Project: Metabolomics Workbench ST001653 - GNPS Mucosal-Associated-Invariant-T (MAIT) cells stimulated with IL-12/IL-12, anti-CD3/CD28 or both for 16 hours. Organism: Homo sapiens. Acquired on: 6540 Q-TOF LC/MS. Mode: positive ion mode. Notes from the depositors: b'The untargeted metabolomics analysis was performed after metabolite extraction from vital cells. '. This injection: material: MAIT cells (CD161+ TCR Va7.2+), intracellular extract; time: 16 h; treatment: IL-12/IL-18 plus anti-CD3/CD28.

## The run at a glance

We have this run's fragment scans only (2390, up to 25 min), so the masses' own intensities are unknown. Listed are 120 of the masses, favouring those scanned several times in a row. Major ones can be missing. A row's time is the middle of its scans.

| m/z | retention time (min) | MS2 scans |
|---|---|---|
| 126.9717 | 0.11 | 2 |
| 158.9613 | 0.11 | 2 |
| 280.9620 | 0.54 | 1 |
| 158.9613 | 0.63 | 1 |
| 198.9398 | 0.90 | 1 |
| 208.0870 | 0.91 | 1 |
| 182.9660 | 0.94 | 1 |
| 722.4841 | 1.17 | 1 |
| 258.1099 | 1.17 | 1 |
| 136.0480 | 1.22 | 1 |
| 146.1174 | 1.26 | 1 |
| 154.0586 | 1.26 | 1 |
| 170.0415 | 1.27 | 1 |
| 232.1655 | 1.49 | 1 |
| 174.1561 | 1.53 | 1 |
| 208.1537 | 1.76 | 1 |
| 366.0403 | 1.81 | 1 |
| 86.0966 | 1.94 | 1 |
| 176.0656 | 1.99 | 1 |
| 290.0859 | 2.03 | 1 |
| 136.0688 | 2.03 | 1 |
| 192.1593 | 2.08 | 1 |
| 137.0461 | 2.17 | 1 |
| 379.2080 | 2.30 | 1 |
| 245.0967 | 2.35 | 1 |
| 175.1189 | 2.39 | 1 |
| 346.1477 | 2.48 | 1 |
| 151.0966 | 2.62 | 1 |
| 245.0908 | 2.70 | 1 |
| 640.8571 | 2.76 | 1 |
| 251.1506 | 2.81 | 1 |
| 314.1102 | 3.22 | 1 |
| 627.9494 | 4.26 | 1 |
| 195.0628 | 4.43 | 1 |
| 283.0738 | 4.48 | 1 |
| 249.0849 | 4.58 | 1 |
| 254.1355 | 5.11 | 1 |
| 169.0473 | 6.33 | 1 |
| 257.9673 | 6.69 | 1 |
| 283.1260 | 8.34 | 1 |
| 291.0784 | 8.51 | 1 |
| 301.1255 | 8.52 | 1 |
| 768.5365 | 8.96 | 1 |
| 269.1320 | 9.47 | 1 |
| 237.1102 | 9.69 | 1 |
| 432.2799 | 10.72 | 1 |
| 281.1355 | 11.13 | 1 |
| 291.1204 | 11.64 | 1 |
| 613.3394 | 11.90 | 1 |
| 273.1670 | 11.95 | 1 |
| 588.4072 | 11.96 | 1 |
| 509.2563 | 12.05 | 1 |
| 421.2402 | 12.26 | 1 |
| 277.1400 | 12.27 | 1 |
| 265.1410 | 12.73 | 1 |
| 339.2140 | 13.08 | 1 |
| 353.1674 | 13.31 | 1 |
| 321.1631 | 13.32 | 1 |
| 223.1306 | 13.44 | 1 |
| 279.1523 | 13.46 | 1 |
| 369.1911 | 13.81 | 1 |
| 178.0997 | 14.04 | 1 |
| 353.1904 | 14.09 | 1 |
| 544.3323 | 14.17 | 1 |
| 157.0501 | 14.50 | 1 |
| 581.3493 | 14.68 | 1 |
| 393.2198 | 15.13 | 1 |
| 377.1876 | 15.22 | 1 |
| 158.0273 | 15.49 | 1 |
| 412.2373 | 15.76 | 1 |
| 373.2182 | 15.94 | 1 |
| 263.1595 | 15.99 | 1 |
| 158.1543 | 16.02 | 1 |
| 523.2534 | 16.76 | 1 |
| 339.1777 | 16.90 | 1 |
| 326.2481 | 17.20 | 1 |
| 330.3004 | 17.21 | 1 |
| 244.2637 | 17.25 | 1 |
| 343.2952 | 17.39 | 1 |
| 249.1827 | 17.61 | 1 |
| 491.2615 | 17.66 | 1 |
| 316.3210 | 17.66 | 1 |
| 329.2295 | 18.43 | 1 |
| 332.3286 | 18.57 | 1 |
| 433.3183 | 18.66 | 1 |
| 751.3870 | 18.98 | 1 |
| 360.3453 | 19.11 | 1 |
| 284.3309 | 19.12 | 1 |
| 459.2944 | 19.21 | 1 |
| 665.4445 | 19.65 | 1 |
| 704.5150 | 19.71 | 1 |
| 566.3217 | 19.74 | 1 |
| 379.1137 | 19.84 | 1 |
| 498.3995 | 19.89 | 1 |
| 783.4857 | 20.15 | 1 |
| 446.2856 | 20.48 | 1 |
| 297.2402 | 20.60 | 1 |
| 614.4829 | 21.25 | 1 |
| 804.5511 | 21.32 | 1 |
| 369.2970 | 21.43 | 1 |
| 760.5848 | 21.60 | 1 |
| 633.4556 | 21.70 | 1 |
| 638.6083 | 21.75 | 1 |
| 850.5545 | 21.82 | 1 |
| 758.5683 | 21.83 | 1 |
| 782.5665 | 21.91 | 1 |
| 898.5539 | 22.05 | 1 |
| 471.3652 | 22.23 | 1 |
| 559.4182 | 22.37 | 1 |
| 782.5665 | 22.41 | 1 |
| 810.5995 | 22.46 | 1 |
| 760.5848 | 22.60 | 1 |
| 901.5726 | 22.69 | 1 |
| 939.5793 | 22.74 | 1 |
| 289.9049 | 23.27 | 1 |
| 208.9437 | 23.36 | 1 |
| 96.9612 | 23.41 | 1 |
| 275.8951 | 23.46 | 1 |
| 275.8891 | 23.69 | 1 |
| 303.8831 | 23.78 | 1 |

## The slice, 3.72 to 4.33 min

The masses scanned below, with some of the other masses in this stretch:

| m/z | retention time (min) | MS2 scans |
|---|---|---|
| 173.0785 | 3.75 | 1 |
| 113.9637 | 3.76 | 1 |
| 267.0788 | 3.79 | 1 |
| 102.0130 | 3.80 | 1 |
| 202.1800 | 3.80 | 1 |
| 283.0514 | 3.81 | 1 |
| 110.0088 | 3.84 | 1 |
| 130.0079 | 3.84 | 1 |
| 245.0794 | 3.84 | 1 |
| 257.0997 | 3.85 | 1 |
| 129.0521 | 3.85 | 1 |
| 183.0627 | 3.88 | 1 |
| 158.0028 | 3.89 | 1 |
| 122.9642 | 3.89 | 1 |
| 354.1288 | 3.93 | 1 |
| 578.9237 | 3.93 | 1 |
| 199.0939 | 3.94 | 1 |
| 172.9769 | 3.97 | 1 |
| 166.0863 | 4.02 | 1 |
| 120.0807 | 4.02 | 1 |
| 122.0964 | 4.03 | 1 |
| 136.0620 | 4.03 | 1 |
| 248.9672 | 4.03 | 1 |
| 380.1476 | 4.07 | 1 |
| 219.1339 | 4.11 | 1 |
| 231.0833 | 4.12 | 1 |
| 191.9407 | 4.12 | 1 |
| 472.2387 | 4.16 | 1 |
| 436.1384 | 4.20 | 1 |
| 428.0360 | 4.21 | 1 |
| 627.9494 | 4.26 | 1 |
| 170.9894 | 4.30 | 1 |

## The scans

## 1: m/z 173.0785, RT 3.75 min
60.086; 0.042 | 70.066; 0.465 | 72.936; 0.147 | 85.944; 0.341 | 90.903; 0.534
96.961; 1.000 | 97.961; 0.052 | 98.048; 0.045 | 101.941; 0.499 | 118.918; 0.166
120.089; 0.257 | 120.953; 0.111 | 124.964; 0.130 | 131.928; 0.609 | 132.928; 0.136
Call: Likely inorganic or metal-containing ion. This scan alone may not settle the call. Estimated probability 0.78.

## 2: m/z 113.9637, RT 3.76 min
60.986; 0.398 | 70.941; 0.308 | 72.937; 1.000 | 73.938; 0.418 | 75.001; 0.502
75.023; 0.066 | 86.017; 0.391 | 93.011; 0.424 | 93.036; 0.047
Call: Likely inorganic or metal-containing ion. This scan alone may not settle the call. Estimated probability 0.78.

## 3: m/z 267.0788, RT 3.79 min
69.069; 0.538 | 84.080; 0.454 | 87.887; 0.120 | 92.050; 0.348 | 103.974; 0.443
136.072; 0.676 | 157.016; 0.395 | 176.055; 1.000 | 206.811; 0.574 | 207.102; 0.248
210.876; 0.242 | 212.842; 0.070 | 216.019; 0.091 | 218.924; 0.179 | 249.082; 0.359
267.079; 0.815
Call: By mass alone: 92.050 C6H6N+, 84.080 C5H10N+, 69.069 C5H9+. Often a marker: 84.080 (lysine or pipecolate immonium); isomers are possible. No formula scored well. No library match.

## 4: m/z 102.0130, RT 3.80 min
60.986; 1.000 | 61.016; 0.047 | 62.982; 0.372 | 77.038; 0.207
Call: Likely inorganic or metal-containing ion. This scan alone may not settle the call. Estimated probability 0.78.

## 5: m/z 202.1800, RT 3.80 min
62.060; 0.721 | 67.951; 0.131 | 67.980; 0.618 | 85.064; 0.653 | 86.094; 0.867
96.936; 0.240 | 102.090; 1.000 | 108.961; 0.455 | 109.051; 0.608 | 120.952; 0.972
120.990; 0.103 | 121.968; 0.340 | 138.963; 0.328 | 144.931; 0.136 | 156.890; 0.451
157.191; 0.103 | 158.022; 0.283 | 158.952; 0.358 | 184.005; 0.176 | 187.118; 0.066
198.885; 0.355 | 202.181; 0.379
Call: Likely formula C11H23NO2 ([M+H]+, ion C11H24NO2+). Much of the strong signal is not assigned to this ion.

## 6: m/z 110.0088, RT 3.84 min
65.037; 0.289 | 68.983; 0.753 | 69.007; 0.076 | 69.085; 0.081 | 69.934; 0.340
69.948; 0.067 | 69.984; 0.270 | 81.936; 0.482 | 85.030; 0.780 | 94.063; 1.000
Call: Likely inorganic or metal-containing ion. This scan alone may not settle the call. Estimated probability 0.78.

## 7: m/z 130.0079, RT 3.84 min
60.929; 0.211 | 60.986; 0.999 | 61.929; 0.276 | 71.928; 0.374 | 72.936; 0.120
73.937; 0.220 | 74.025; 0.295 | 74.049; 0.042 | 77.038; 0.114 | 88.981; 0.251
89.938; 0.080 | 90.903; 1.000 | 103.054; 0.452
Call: Likely inorganic or metal-containing ion. Estimated probability 0.65.

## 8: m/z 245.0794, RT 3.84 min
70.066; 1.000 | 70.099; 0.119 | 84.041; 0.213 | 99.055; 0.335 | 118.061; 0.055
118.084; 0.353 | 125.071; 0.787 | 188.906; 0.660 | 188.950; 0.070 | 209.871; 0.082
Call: By mass alone: 125.071 C6H9N2O+, 99.055 C4H7N2O+, 70.066 C4H8N+. Often a marker: 70.066 (proline immonium); isomers are possible. No formula scored well. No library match.

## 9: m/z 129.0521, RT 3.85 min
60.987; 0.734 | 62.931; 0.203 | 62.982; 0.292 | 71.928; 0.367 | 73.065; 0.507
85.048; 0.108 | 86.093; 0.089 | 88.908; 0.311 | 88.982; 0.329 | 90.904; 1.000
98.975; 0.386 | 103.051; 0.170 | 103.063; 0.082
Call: Likely inorganic or metal-containing ion. This scan alone may not settle the call. Estimated probability 0.78.

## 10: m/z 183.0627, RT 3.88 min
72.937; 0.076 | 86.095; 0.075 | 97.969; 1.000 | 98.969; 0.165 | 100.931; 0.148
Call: Likely inorganic or metal-containing ion. Estimated probability 0.80.

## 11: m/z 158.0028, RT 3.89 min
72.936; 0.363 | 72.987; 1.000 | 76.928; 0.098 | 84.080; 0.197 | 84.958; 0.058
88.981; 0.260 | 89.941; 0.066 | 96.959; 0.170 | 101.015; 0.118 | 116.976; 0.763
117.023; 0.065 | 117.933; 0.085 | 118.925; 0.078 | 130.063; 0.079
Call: Likely inorganic or metal-containing ion. Estimated probability 0.80.

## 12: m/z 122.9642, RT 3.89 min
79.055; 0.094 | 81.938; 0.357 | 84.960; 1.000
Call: Likely inorganic or metal-containing ion. Estimated probability 0.80.

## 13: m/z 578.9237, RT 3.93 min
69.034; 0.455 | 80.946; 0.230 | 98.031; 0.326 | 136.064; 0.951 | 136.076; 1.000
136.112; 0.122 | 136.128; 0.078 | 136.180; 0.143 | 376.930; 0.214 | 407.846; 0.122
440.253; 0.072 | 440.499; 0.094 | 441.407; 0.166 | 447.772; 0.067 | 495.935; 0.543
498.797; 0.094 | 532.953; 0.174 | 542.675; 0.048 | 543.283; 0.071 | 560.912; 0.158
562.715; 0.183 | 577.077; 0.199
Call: Neutral losses: H2O to 560.912. By mass alone: 136.112 C9H14N+, 136.076 C8H10NO+, 69.034 C4H5O+. Often a marker: 136.076 (tyrosine immonium); isomers are possible. No formula scored well. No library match.

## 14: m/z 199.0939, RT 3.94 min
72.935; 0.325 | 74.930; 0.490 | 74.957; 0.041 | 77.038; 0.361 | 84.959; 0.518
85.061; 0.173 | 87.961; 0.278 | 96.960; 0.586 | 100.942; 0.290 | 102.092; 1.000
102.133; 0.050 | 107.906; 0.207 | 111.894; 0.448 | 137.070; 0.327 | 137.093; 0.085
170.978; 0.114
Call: No formula scored well. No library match.

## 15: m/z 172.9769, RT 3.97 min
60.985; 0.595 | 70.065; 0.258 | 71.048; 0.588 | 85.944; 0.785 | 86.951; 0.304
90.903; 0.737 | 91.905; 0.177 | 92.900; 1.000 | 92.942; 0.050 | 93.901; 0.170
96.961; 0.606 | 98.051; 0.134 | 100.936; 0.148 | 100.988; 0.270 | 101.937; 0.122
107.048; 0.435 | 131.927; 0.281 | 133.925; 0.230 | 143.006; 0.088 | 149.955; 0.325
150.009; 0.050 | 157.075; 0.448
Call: Likely inorganic or metal-containing ion. Estimated probability 0.65.

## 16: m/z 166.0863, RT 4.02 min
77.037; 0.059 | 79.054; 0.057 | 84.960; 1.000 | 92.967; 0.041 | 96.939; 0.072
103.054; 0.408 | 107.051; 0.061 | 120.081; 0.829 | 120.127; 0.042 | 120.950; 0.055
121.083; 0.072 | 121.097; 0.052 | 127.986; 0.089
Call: Composition C9H12NO2+; not identified further. This scan alone may not settle the call. Estimated probability 0.98.
Peak formulas, by exact mass: 79.054 C6H7+ (loss of C3H5NO2) | 103.054 C8H7+ (loss of CH5NO2) | 120.081 C8H10N+ (loss of CH2O2)

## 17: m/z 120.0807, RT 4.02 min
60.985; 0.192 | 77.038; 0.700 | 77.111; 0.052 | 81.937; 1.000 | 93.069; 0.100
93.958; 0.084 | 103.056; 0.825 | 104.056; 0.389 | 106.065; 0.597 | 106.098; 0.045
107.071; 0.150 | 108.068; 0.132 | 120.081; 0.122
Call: Composition C8H10N+; not identified further. This scan alone may not settle the call.

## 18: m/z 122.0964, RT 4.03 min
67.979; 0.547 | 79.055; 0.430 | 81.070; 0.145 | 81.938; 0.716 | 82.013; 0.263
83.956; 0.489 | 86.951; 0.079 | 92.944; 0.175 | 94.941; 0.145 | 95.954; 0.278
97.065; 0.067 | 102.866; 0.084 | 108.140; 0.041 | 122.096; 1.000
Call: Ion formula probably C8H12N+. Much of the strong signal is not assigned to this ion.

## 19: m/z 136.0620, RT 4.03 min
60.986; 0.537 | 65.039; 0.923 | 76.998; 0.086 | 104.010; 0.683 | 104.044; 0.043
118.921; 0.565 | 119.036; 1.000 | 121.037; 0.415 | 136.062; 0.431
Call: Composition C5H6N5+; not identified further.

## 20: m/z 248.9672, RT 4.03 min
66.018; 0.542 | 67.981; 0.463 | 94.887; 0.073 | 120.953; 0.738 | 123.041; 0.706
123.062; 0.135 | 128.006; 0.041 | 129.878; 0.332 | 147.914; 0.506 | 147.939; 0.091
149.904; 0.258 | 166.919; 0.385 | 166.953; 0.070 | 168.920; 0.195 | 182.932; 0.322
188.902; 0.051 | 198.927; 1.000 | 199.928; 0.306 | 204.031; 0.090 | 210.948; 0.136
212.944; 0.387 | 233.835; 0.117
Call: Likely inorganic or metal-containing ion. Estimated probability 0.65.

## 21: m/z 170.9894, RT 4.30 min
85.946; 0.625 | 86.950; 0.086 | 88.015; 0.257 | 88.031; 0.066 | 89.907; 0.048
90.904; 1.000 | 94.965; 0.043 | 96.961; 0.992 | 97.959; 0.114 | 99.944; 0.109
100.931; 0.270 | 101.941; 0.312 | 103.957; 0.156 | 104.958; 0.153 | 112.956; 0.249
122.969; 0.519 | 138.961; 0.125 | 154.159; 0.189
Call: Likely inorganic or metal-containing ion. Estimated probability 0.65.

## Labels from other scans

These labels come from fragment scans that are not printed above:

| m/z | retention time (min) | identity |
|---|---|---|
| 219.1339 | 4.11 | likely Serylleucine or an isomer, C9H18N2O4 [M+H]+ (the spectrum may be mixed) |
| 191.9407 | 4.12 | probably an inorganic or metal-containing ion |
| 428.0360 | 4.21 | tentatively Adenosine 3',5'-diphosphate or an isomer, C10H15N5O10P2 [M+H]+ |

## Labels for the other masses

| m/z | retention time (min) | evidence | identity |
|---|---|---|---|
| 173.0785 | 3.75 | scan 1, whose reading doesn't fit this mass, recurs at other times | unknown (perhaps background, or a peak's tail) |
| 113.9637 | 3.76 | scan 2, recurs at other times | probably an inorganic or metal-containing ion (perhaps background, or a peak's tail) |
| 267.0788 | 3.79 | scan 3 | unknown |
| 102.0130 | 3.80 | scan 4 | probably an inorganic or metal-containing ion |
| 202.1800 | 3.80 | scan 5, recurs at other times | probably C11H23NO2 [M+H]+ (the spectrum may be mixed) (perhaps background, or a peak's tail) |
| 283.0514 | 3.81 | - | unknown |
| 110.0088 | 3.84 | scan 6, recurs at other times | probably an inorganic or metal-containing ion (perhaps background, or a peak's tail) |
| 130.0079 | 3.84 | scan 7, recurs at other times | probably an inorganic or metal-containing ion (perhaps background, or a peak's tail) |
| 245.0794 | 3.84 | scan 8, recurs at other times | unknown (perhaps background, or a peak's tail) |
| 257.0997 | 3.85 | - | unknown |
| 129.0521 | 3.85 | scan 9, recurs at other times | probably an inorganic or metal-containing ion (perhaps background, or a peak's tail) |
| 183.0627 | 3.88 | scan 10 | probably an inorganic or metal-containing ion |
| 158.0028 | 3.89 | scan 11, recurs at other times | probably an inorganic or metal-containing ion (perhaps background, or a peak's tail) |
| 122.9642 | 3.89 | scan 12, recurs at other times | probably an inorganic or metal-containing ion (perhaps background, or a peak's tail) |
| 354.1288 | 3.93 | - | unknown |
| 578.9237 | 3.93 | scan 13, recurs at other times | unknown (perhaps background, or a peak's tail) |
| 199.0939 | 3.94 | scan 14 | unknown |
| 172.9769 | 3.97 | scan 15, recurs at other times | probably an inorganic or metal-containing ion (perhaps background, or a peak's tail) |
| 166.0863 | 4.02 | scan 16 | probably C9H12NO2+ |
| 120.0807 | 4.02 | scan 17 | probably C8H10N+ |
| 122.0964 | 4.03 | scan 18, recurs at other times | tentatively C8H12N+ (the spectrum may be mixed) (perhaps background, or a peak's tail) |
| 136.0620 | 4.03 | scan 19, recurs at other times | probably C5H6N5+ (perhaps background, or a peak's tail) |
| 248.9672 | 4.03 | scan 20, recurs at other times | probably an inorganic or metal-containing ion (perhaps background, or a peak's tail) |
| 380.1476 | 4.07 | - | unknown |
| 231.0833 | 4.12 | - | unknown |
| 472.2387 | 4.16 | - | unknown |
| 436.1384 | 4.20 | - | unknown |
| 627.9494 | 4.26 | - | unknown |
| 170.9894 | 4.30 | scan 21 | probably an inorganic or metal-containing ion |